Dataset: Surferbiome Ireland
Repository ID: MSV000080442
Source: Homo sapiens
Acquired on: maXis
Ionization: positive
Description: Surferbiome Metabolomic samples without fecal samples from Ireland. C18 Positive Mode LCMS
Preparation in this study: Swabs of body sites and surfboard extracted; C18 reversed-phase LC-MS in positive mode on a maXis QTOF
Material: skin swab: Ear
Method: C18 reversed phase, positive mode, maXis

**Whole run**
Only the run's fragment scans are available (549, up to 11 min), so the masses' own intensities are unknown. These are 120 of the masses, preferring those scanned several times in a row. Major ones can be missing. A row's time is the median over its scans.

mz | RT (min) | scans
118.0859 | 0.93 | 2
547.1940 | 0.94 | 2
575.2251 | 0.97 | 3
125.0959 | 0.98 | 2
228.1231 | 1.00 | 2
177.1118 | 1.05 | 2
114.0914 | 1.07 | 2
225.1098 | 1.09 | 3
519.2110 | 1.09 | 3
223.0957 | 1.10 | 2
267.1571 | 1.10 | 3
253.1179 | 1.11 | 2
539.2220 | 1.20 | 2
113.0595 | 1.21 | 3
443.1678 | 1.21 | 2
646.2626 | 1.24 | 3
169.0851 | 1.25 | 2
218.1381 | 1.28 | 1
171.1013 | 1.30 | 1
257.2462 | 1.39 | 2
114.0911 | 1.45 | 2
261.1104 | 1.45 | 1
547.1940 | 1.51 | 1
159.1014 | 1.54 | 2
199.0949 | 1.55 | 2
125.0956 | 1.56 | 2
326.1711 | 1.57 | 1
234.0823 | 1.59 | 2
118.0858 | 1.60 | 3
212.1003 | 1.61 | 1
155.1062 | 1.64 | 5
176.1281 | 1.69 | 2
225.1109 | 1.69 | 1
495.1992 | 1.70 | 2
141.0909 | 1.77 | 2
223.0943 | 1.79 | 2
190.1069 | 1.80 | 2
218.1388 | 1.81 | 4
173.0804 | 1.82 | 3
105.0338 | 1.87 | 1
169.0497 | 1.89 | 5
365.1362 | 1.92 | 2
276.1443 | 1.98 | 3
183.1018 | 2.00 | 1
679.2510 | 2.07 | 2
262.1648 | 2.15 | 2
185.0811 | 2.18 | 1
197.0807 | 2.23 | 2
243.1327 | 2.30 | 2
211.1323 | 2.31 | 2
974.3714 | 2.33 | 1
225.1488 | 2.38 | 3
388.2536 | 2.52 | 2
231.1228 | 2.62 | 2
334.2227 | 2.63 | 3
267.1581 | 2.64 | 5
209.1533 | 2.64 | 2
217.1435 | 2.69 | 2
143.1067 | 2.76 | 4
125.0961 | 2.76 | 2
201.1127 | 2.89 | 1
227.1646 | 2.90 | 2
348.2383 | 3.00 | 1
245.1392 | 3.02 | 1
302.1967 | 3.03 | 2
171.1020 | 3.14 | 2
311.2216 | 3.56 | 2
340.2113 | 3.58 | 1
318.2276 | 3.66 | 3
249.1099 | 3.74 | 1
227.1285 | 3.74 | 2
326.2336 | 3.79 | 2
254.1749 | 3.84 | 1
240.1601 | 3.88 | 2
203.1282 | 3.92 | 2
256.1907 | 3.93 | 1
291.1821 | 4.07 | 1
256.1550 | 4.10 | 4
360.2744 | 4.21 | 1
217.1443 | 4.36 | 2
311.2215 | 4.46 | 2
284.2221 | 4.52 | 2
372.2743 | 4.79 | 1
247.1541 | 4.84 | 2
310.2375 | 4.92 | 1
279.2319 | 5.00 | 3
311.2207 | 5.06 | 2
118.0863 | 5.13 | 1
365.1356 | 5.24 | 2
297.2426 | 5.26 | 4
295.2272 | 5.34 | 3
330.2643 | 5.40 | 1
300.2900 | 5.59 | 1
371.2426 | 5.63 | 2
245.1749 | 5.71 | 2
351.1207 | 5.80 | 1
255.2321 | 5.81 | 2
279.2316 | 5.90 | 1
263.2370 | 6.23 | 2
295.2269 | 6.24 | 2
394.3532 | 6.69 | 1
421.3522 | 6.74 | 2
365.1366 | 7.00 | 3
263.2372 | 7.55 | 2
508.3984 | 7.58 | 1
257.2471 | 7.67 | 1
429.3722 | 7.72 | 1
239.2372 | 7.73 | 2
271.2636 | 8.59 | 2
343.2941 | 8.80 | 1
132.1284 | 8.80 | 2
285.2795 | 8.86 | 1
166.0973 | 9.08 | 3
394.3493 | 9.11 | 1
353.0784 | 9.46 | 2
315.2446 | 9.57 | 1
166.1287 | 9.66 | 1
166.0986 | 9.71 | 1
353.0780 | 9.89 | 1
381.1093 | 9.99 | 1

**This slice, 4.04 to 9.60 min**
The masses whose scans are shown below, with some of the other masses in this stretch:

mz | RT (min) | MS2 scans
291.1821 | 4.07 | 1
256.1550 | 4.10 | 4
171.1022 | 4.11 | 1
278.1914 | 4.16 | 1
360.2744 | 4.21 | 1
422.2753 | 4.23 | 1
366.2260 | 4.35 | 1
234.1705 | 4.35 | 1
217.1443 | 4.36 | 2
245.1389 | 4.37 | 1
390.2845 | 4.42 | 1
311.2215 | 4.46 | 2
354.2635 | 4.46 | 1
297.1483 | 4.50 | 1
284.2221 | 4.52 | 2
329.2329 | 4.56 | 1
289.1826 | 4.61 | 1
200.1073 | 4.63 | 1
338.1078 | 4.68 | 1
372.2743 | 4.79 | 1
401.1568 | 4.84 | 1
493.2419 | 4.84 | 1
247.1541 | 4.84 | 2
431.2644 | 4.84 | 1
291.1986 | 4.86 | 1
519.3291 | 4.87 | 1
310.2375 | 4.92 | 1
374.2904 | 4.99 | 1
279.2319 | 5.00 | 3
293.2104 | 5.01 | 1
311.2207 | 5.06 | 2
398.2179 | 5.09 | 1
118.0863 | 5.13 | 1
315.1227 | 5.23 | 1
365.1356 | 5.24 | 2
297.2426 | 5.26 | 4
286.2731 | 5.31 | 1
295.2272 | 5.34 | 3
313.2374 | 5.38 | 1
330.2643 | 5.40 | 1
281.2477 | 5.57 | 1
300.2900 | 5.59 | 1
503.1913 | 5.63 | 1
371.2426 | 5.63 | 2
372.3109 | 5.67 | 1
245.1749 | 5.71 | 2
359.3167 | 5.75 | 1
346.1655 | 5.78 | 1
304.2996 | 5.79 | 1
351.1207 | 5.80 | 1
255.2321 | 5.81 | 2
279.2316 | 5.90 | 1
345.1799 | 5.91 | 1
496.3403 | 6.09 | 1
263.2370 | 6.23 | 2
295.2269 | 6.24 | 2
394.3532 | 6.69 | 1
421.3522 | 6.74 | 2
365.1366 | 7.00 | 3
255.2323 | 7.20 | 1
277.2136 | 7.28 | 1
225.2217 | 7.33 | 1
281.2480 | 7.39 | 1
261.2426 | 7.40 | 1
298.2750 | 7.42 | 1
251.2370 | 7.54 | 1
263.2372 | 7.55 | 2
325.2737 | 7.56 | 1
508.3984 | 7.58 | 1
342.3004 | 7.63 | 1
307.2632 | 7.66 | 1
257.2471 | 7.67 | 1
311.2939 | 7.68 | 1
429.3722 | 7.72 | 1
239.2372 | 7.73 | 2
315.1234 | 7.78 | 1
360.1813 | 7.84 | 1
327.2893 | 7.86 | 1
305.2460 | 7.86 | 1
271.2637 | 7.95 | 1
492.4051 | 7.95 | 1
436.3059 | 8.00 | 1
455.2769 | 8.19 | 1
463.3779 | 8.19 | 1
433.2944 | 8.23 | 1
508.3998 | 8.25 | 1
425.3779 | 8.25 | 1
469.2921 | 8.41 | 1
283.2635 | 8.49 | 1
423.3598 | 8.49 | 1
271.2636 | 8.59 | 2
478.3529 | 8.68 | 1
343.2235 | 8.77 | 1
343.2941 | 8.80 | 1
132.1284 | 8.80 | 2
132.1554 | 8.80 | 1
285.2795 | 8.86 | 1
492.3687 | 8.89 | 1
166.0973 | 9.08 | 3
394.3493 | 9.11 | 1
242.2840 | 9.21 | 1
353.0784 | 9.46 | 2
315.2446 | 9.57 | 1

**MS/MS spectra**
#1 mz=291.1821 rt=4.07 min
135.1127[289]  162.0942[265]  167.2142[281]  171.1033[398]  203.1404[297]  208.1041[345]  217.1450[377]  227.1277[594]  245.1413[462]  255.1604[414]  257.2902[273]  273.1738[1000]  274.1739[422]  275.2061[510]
C15H23N4O2+; most likely C15H22N4O2 as [M+H]+. No structure assigned.

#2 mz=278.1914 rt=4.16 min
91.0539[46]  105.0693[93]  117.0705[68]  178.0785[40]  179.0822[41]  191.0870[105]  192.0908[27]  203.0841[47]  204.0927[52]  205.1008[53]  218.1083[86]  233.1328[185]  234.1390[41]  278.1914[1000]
Composition C20H24N+; not identified further. Class: Dibenzocycloheptenes.
Peak formulas, by exact mass:
- 278.1914: precursor
- 233.1328: C18H17+
- 218.1083: C17H14+•
- 205.1008: C16H13+
- 204.0927: C16H12+•
- 178.0785: C14H10+•
- 117.0705: C9H9+
- 105.0693: C8H9+
- 91.0539: C7H7+

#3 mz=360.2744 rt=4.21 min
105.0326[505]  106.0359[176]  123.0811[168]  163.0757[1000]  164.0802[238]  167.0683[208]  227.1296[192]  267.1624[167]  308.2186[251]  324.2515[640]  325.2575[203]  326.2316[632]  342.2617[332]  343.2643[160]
Tentative composition C19H38NO5+. Much of the strong signal is not assigned to this ion.

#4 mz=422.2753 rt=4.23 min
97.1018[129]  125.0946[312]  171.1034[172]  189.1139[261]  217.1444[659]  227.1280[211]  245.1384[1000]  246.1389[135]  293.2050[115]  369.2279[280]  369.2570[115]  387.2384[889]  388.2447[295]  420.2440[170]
Composition C20H40NO8+; not identified further.
Peak formulas, by exact mass:
- 387.2384: C20H35O7+
- 369.2279: C20H33O6+
- 245.1384: C12H21O5+
- 227.1280: C12H19O4+
- 217.1444: C11H21O4+
- 189.1139: C12H15NO+•
- 171.1034: C12H13N+•
- 97.1018: C7H13+

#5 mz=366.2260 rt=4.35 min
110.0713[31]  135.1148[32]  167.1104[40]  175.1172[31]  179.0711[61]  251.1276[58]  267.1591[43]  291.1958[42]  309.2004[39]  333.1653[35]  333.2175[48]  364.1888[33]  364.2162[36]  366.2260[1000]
Tentative composition C18H33NNaO5+. This ion alone may not settle the call.

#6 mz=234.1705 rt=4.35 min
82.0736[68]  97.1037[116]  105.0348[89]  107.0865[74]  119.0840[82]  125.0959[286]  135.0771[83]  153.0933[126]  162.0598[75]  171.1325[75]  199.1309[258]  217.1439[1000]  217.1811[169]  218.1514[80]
Composition C11H24NO4+; not identified further.
Peak formulas, by exact mass:
- 217.1439: C11H21O4+
- 125.0959: C8H13O+
- 107.0865: C8H11+

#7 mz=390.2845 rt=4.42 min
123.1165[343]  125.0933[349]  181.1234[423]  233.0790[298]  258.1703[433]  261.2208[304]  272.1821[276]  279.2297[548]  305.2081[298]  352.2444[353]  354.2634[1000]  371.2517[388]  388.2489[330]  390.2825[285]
Precursor loses 2 H2O to 354.2634. Fragments with one fitting formula: 123.1165 C9H15+.

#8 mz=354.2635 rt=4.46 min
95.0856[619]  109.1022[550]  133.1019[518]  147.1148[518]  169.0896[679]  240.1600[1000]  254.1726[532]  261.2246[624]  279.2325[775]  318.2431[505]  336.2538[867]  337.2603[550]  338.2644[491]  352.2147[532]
Composition C20H36NO4+; not identified further.

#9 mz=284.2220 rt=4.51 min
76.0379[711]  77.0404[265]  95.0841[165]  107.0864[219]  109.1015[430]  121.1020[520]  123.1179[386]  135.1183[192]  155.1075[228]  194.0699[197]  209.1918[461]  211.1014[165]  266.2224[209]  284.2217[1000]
Tentative composition C16H30NO3+. This scan alone may not settle the call.

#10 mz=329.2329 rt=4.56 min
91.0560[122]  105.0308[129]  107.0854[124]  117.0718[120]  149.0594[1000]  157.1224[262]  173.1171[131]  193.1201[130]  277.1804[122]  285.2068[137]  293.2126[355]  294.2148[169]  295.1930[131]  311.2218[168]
Composition C18H33O5+; not identified further.
Peak formulas, by exact mass:
- 311.2218: C18H31O4+
- 293.2126: C18H29O3+
- 285.2068: C16H29O4+
- 277.1804: C17H25O3+
- 173.1171: C9H17O3+
- 157.1224: C9H17O2+
- 149.0594: C9H9O2+
- 107.0854: C8H11+

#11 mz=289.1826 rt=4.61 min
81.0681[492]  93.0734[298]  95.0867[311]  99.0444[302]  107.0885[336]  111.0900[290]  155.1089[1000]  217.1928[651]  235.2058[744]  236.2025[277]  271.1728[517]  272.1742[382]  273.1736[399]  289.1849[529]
Precursor loses H2O to 271.1728. Fragments with one fitting formula: 99.0444 C5H7O2+.

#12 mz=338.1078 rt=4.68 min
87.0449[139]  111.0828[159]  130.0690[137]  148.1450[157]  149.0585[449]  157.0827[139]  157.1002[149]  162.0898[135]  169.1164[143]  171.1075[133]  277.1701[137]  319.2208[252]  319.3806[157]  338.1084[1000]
Fragments with one fitting formula: 87.0449 C4H7O2+.

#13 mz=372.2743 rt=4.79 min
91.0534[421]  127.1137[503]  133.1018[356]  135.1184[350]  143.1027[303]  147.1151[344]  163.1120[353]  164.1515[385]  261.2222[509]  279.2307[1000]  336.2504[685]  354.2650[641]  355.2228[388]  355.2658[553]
Composition C20H38NO5+; not identified further.

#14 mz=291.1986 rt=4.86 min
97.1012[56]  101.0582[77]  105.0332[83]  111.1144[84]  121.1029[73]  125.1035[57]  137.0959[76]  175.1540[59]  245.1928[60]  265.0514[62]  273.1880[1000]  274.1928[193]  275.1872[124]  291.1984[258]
Precursor loses H2O to 273.1880. Fragments with one fitting formula: 97.1012 C7H13+. Candidate ion formulas, none certain: C15H31O3S+, score 0.30.

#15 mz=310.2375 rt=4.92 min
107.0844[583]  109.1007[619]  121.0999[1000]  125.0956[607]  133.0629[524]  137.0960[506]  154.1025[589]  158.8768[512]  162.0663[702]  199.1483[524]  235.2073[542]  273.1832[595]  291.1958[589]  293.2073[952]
Tentative composition C18H32NO3+. The call may need more than this one scan.

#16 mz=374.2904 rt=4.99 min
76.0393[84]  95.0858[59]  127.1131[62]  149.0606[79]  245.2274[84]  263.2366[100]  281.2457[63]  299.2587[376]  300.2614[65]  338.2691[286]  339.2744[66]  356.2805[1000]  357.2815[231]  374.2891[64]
C20H40NO5+; most likely C20H39NO5 as [M+H]+. No structure assigned.
Peak formulas, by exact mass:
- 374.2891: precursor
- 356.2805: C20H38NO4+
- 338.2691: C20H36NO3+
- 299.2587: C18H35O3+
- 281.2457: C18H33O2+
- 263.2366: C18H31O+
- 245.2274: C18H29+
- 149.0606: C9H9O2+
- 95.0858: C7H11+
- 76.0393: C2H6NO2+
Ranked candidates for C20H39NO5 [M+H]+:
- 0.12 CCCCCCC(O)C(O)CCCCCCCCCC(=O)NCC(=O)O (in silico)
- 0.03 O=C(O)CNC(=O)CCCCCCCCC(O)CCCCCCCCO (in silico)
- 0.85 something else

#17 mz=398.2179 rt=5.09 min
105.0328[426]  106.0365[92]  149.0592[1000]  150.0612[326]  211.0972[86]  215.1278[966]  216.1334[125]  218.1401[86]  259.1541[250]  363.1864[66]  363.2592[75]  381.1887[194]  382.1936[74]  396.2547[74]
C20H32NO7+; most likely C20H28O7 as [M+NH4]+. No structure assigned.
Peak formulas, by exact mass:
- 381.1887: C20H29O7+
- 259.1541: C13H23O5+
- 218.1401: C10H20NO4+
- 215.1278: C11H19O4+
- 211.0972: C11H15O4+
- 149.0592: C9H9O2+
- 105.0328: C7H5O+
Ranked candidates for C20H28O7 [M+NH4]+:
- 0.14 O=C(O)CCCCCCCC(=O)OCCOCCOC(=O)c1ccccc1 (in silico)
- 0.86 something else

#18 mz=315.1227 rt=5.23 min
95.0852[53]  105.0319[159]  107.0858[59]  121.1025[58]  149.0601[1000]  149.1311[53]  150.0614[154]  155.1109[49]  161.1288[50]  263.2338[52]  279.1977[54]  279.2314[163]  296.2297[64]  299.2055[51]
C18H19O5+; most likely C18H18O5 as [M+H]+. No structure assigned.
Peak formulas, by exact mass:
- 149.0601: C9H9O2+
- 107.0858: C8H11+
- 95.0852: C7H11+
Ranked candidates for C18H18O5 [M+H]+:
- 0.43 Diethylene glycol dibenzoate, O=C(OCCOCCOC(=O)c1ccccc1)c1ccccc1
- 0.57 something else

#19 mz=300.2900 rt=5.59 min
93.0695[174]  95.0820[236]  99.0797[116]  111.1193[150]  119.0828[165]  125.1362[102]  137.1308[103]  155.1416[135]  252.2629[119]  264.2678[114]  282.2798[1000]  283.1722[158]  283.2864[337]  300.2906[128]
Composition C18H38NO2+; not identified further.
Peak formulas, by exact mass:
- 300.2906: precursor
- 282.2798: C18H36NO+
- 264.2678: C18H34N+
- 99.0797: C6H11O+
- 93.0695: C7H9+

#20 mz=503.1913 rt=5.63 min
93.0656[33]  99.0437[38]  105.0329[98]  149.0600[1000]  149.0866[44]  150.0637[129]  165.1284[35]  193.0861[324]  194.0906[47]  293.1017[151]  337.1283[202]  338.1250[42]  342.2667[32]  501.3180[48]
C26H31O10+; most likely C26H30O10 as [M+H]+. No structure assigned.
Peak formulas, by exact mass:
- 337.1283: C17H21O7+
- 293.1017: C15H17O6+
- 193.0861: C11H13O3+
- 149.0600: C9H9O2+
- 105.0329: C7H5O+
Ranked candidates for C26H30O10 [M+H]+:
- 0.22 O=C(CCC(=O)OCCOCCOC(=O)c1ccccc1)OCCOCCOC(=O)c1ccccc1 (in silico)
- 0.78 something else

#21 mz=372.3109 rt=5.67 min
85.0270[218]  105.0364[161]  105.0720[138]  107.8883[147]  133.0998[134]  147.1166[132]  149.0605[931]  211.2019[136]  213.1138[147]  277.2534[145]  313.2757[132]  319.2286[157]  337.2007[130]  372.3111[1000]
Tentative composition C21H42NO4+.

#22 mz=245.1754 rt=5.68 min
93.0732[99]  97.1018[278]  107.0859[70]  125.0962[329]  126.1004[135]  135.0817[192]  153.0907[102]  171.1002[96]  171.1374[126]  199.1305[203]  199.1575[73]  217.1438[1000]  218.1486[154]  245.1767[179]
[M+H]+ of C13H24O4; a weak lead is Diethyl azelate, CCOC(=O)CCCCCCCC(=O)OCC or something close to it. This scan alone may not settle the call.
Peak formulas, by exact mass:
- 245.1767: precursor
- 217.1438: C11H21O4+
- 171.1374: C10H19O2+
- 125.0962: C8H13O+
- 107.0859: C8H11+
- 97.1018: C7H13+
Ranked candidates for C13H24O4 [M+H]+:
- 0.34 Diethyl azelate, CCOC(=O)CCCCCCCC(=O)OCC
- 0.07 diethyl 2,2-dipropylpropanedioate, CCCC(CCC)(C(=O)OCC)C(=O)OCC
- 0.59 something else

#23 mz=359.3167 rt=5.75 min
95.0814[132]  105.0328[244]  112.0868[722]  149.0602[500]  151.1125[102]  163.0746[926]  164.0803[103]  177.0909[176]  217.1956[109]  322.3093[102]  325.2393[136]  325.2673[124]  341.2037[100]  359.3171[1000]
Fragments with one fitting formula: 151.1125 C10H15O+.

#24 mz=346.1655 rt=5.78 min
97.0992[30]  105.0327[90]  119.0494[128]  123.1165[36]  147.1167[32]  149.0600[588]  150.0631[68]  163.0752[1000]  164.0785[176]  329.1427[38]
C19H24NO5+; most likely C19H20O5 as [M+NH4]+. No structure assigned. Class: Benzene and substituted derivatives.
Peak formulas, by exact mass:
- 163.0752: C10H11O2+
- 149.0600: C9H9O2+
- 119.0494: C8H7O+
- 105.0327: C7H5O+
Ranked candidates for C19H20O5 [M+NH4]+:
- 0.39 2-(2-benzoyloxyethoxy)ethyl 4-methylbenzoate, Cc1ccc(C(=O)OCCOCCOC(=O)c2ccccc2)cc1
- 0.04 Cc1cccc(C(=O)OCCOCCOC(=O)c2ccccc2)c1 (in silico)
- 0.57 something else

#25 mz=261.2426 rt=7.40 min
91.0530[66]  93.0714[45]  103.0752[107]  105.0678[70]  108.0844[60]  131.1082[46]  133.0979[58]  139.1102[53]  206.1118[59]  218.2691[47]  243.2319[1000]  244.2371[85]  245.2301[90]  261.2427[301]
Tentative composition C15H33O3+. This ion alone may not settle the call.
Peak formulas, by exact mass:
- 261.2427: precursor
- 243.2319: C15H31O2+
- 103.0752: C5H11O2+

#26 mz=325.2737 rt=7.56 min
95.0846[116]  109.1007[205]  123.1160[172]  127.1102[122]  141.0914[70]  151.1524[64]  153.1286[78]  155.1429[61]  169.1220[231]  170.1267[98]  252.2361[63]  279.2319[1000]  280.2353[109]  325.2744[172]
A weak lead: FA 18:2;O ethyl ester, C20H36O3, [M+H]+.
Peak formulas, by exact mass:
- 325.2744: precursor
- 279.2319: C18H31O2+
- 169.1220: C10H17O2+
- 155.1429: C10H19O+
- 141.0914: C8H13O2+
- 123.1160: C9H15+
- 109.1007: C8H13+
- 95.0846: C7H11+

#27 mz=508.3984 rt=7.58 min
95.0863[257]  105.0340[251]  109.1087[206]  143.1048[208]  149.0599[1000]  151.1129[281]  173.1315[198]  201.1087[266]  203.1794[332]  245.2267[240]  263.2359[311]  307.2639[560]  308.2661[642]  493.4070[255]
Tentative composition C30H54NO5+. This scan alone may not settle the call.
Peak formulas, by exact mass:
- 307.2639: C20H35O2+
- 263.2359: C18H31O+
- 245.2267: C18H29+
- 203.1794: C15H23+
- 173.1315: C13H17+
- 149.0599: C9H9O2+
- 105.0340: C7H5O+
- 95.0863: C7H11+
Ranked candidates for C30H50O5 [M+NH4]+:
- 0.17 Cycloastragenol, CC(C)(O)C1CCC(C)(C2C(O)CC3(C)C4CC(O)C5C(C)(C)C(O)CCC56CC46CCC23C)O1
- 0.05 CC1CC(C(C)(C)O)OC1C1C(O)CC2(C)C3CC(O)C4C(C)(C)C(O)CCC45CC35CCC12C
- 0.78 something else

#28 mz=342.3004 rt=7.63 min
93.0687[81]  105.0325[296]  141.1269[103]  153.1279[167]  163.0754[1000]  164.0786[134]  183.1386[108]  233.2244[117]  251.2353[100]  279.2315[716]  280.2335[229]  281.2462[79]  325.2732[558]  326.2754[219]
Appears at about the same time as scan 26, and the two masses fit one molecule, C20H36O3, as [M+H]+ there and [M+NH4]+ here. So this ion is probably C20H40NO3+.
Peak formulas, by exact mass:
- 325.2732: C20H37O3+
- 281.2462: C18H33O2+
- 279.2315: C18H31O2+
- 183.1386: C11H19O2+
- 153.1279: C10H17O+
- 141.1269: C9H17O+
- 105.0325: C7H5O+

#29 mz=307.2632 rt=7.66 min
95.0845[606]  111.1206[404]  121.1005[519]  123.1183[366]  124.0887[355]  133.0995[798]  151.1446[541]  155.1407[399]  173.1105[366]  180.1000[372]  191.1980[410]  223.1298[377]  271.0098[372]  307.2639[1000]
Composition C20H35O2+; not identified further. Much of the strong signal is not assigned to this ion.

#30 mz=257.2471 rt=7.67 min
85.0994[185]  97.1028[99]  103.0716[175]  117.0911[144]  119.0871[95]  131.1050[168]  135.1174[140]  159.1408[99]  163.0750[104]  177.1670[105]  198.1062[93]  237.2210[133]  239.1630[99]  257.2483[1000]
Tentative composition C16H33O2+.

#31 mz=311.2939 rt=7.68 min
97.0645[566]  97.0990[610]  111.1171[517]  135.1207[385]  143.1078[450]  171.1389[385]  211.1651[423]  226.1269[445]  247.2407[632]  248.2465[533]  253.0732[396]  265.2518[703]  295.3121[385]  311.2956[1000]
Tentative composition C20H39O2+. Much of the strong signal is not assigned to this ion.

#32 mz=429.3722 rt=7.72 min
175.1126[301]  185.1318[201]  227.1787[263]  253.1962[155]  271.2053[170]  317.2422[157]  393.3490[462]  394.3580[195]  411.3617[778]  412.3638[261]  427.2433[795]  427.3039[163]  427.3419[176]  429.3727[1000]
Tentative composition C29H49O2+.

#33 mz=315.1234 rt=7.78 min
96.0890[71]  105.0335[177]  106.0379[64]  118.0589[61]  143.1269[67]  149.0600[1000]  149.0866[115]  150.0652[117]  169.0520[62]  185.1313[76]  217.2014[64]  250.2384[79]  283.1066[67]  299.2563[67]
C18H19O5+; most likely C18H18O5 as [M+H]+. No structure assigned.
Peak formulas, by exact mass:
- 149.0600: C9H9O2+
- 105.0335: C7H5O+
Ranked candidates for C18H18O5 [M+H]+:
- 0.43 Diethylene glycol dibenzoate, O=C(OCCOCCOC(=O)c1ccccc1)c1ccccc1
- 0.57 something else

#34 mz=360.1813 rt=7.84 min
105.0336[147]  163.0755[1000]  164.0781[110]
Composition C20H26NO5+; not identified further. This scan alone may not settle the call.
Peak formulas, by exact mass:
- 163.0755: C10H11O2+
- 105.0336: C7H5O+

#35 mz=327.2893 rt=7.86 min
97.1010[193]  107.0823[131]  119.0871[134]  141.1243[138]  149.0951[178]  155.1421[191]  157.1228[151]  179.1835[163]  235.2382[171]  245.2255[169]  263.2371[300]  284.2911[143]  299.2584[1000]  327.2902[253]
Tentative composition C20H39O3+.

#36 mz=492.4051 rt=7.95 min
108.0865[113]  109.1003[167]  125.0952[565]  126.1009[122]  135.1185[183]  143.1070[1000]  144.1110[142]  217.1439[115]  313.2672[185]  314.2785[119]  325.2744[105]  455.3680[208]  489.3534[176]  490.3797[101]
Tentative composition C30H54NO4+.
Peak formulas, by exact mass:
- 325.2744: C20H37O3+
- 217.1439: C11H21O4+
- 143.1070: C8H15O2+
- 125.0952: C8H13O+
- 109.1003: C8H13+

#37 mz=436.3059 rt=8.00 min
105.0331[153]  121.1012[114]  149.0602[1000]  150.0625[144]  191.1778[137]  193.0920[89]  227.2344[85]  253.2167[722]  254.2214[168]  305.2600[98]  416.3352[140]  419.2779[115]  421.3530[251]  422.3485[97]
Tentative composition C25H42NO5+.
Peak formulas, by exact mass:
- 419.2779: C25H39O5+
- 253.2167: C16H29O2+
- 149.0602: C9H9O2+
- 121.1012: C9H13+
- 105.0331: C7H5O+

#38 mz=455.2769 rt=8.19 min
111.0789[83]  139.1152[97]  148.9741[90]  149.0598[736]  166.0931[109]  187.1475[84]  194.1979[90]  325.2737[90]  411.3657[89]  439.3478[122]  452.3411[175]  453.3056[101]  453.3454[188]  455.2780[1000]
Tentative composition C26H40NaO5+. This ion alone may not settle the call.

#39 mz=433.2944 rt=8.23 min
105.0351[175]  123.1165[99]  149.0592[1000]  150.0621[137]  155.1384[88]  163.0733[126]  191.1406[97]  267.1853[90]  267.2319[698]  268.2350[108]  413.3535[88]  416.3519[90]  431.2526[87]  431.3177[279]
Fragments with one fitting formula: 123.1165 C9H15+.

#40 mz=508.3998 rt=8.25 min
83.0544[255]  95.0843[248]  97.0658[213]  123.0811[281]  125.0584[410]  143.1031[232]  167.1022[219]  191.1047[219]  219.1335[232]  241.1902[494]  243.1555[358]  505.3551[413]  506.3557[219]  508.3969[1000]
Tentative composition C30H54NO5+. This scan alone may not settle the call. Much of the strong signal is not assigned to this ion.

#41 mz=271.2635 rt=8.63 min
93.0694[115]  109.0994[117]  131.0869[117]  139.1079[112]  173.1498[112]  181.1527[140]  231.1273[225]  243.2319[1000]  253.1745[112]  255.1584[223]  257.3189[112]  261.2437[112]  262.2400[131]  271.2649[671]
C17H35O2+; most likely C17H34O2 as [M+H]+. No structure assigned.

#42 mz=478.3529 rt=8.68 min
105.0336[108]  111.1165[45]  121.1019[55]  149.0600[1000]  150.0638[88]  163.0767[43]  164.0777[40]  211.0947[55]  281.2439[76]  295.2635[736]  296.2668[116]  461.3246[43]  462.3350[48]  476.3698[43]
Tentative composition C28H48NO5+.
Peak formulas, by exact mass:
- 461.3246: C28H45O5+
- 295.2635: C19H35O2+
- 149.0600: C9H9O2+
- 121.1019: C9H13+
- 111.1165: C8H15+
- 105.0336: C7H5O+

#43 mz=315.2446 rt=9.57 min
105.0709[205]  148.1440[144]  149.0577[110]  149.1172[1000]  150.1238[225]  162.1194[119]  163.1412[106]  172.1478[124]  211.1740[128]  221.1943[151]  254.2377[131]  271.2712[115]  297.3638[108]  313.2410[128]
Unassigned.

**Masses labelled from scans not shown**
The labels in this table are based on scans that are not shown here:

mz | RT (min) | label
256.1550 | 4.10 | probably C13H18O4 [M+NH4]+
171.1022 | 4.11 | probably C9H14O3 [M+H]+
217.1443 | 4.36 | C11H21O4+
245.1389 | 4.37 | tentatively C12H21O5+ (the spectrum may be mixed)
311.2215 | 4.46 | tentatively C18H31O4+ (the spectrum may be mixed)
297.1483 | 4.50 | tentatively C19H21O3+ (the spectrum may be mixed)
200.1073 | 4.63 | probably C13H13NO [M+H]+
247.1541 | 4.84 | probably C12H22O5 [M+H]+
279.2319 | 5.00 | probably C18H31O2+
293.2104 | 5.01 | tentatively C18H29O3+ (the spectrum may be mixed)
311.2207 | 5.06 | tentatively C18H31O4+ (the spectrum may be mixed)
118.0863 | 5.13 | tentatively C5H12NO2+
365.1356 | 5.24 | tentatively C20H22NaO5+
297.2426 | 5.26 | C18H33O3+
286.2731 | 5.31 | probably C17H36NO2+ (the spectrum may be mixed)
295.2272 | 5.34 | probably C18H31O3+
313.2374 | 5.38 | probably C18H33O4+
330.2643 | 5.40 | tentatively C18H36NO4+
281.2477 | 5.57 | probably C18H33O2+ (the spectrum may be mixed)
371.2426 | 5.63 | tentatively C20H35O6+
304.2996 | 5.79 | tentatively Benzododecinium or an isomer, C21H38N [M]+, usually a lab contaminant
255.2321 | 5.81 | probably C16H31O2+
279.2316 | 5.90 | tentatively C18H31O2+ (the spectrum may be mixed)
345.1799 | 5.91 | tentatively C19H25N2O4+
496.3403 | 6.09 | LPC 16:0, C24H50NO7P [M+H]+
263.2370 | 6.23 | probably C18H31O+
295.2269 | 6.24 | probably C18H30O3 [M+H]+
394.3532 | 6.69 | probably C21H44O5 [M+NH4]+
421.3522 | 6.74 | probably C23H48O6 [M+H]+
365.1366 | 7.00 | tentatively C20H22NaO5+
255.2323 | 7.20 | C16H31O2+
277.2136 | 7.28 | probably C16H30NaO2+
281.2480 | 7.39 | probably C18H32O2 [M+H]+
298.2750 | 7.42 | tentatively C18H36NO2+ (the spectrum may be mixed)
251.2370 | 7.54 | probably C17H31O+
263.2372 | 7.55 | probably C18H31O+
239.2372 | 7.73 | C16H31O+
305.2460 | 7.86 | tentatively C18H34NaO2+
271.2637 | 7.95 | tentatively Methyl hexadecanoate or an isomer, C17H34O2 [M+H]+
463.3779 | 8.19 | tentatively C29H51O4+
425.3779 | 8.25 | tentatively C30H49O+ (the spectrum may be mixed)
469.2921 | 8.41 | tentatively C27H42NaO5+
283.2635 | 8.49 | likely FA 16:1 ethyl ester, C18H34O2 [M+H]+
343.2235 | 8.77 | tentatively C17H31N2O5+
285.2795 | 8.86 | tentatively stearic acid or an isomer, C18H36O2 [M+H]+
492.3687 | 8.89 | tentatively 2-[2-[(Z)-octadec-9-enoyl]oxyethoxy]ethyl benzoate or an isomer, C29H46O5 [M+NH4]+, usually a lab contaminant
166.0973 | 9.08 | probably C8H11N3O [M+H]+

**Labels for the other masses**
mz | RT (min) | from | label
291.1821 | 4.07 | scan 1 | probably C15H22N4O2 [M+H]+
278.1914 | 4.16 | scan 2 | C20H24N+
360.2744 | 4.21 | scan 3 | tentatively C19H38NO5+ (the spectrum may be mixed)
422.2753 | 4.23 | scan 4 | C20H40NO8+
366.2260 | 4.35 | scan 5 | tentatively C18H33NNaO5+
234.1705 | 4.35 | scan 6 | C11H24NO4+
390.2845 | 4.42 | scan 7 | unassigned
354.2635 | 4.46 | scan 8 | probably C20H36NO4+
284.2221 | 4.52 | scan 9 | tentatively C16H30NO3+
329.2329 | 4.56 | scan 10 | C18H33O5+
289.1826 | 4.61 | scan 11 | unassigned
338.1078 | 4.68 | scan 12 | unassigned
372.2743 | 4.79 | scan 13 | probably C20H38NO5+
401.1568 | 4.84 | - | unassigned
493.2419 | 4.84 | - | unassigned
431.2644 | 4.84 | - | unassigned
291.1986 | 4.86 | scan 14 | unassigned
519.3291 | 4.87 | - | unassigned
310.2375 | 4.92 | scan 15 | tentatively C18H32NO3+
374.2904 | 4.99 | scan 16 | probably C20H39NO5 [M+H]+
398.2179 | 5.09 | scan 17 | probably C20H28O7 [M+NH4]+
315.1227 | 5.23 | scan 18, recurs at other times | probably C18H18O5 [M+H]+ (perhaps background, or a peak's tail)
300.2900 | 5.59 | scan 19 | C18H38NO2+
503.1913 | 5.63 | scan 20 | probably C26H30O10 [M+H]+
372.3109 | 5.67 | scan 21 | tentatively C21H42NO4+
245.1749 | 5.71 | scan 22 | tentatively Diethyl azelate or an isomer, C13H24O4 [M+H]+, usually a lab contaminant
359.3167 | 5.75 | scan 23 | unassigned
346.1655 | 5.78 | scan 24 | probably C19H20O5 [M+NH4]+
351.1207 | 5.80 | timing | probably [M+Na]+ of the molecule that gives 346.1655 (C19H20O5)
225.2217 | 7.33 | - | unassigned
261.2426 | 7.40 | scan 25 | tentatively C15H33O3+
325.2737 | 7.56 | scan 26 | tentatively FA 18:2;O ethyl ester, C20H36O3 [M+H]+
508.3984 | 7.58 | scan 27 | tentatively C30H54NO5+
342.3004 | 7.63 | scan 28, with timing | probably [M+NH4]+ of the molecule that gives 325.2737 (tentatively FA 18:2;O ethyl ester)
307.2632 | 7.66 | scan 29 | probably C20H35O2+ (the spectrum may be mixed)
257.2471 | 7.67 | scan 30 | tentatively C16H33O2+
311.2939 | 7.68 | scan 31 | tentatively C20H39O2+ (the spectrum may be mixed)
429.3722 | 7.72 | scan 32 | tentatively C29H49O2+
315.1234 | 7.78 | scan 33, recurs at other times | probably C18H18O5 [M+H]+ (perhaps background, or a peak's tail)
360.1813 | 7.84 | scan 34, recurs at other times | probably C20H26NO5+ (perhaps background, or a peak's tail)
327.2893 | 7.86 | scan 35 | tentatively C20H39O3+
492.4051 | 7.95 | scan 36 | tentatively C30H54NO4+
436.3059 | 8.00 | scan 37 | tentatively C25H42NO5+
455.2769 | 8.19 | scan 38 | tentatively C26H40NaO5+
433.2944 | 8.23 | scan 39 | unassigned
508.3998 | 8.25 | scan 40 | tentatively C30H54NO5+ (the spectrum may be mixed)
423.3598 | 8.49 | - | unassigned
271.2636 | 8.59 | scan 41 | probably C17H34O2 [M+H]+
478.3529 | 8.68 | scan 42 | tentatively C28H48NO5+
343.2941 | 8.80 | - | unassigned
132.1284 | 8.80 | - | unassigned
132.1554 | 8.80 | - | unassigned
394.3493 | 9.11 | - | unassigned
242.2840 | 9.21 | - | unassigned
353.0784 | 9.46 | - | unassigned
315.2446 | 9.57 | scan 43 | unassigned

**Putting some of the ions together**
- At 5.78 min, 2 masses probably come from one molecule, C19H20O5: 346.1655 [M+NH4]+ and 351.1207 [M+Na]+.
- At 7.56 min, 2 masses probably come from one molecule, tentatively FA 18:2;O ethyl ester (C20H36O3): 325.2737 [M+H]+ and 342.3004 [M+NH4]+.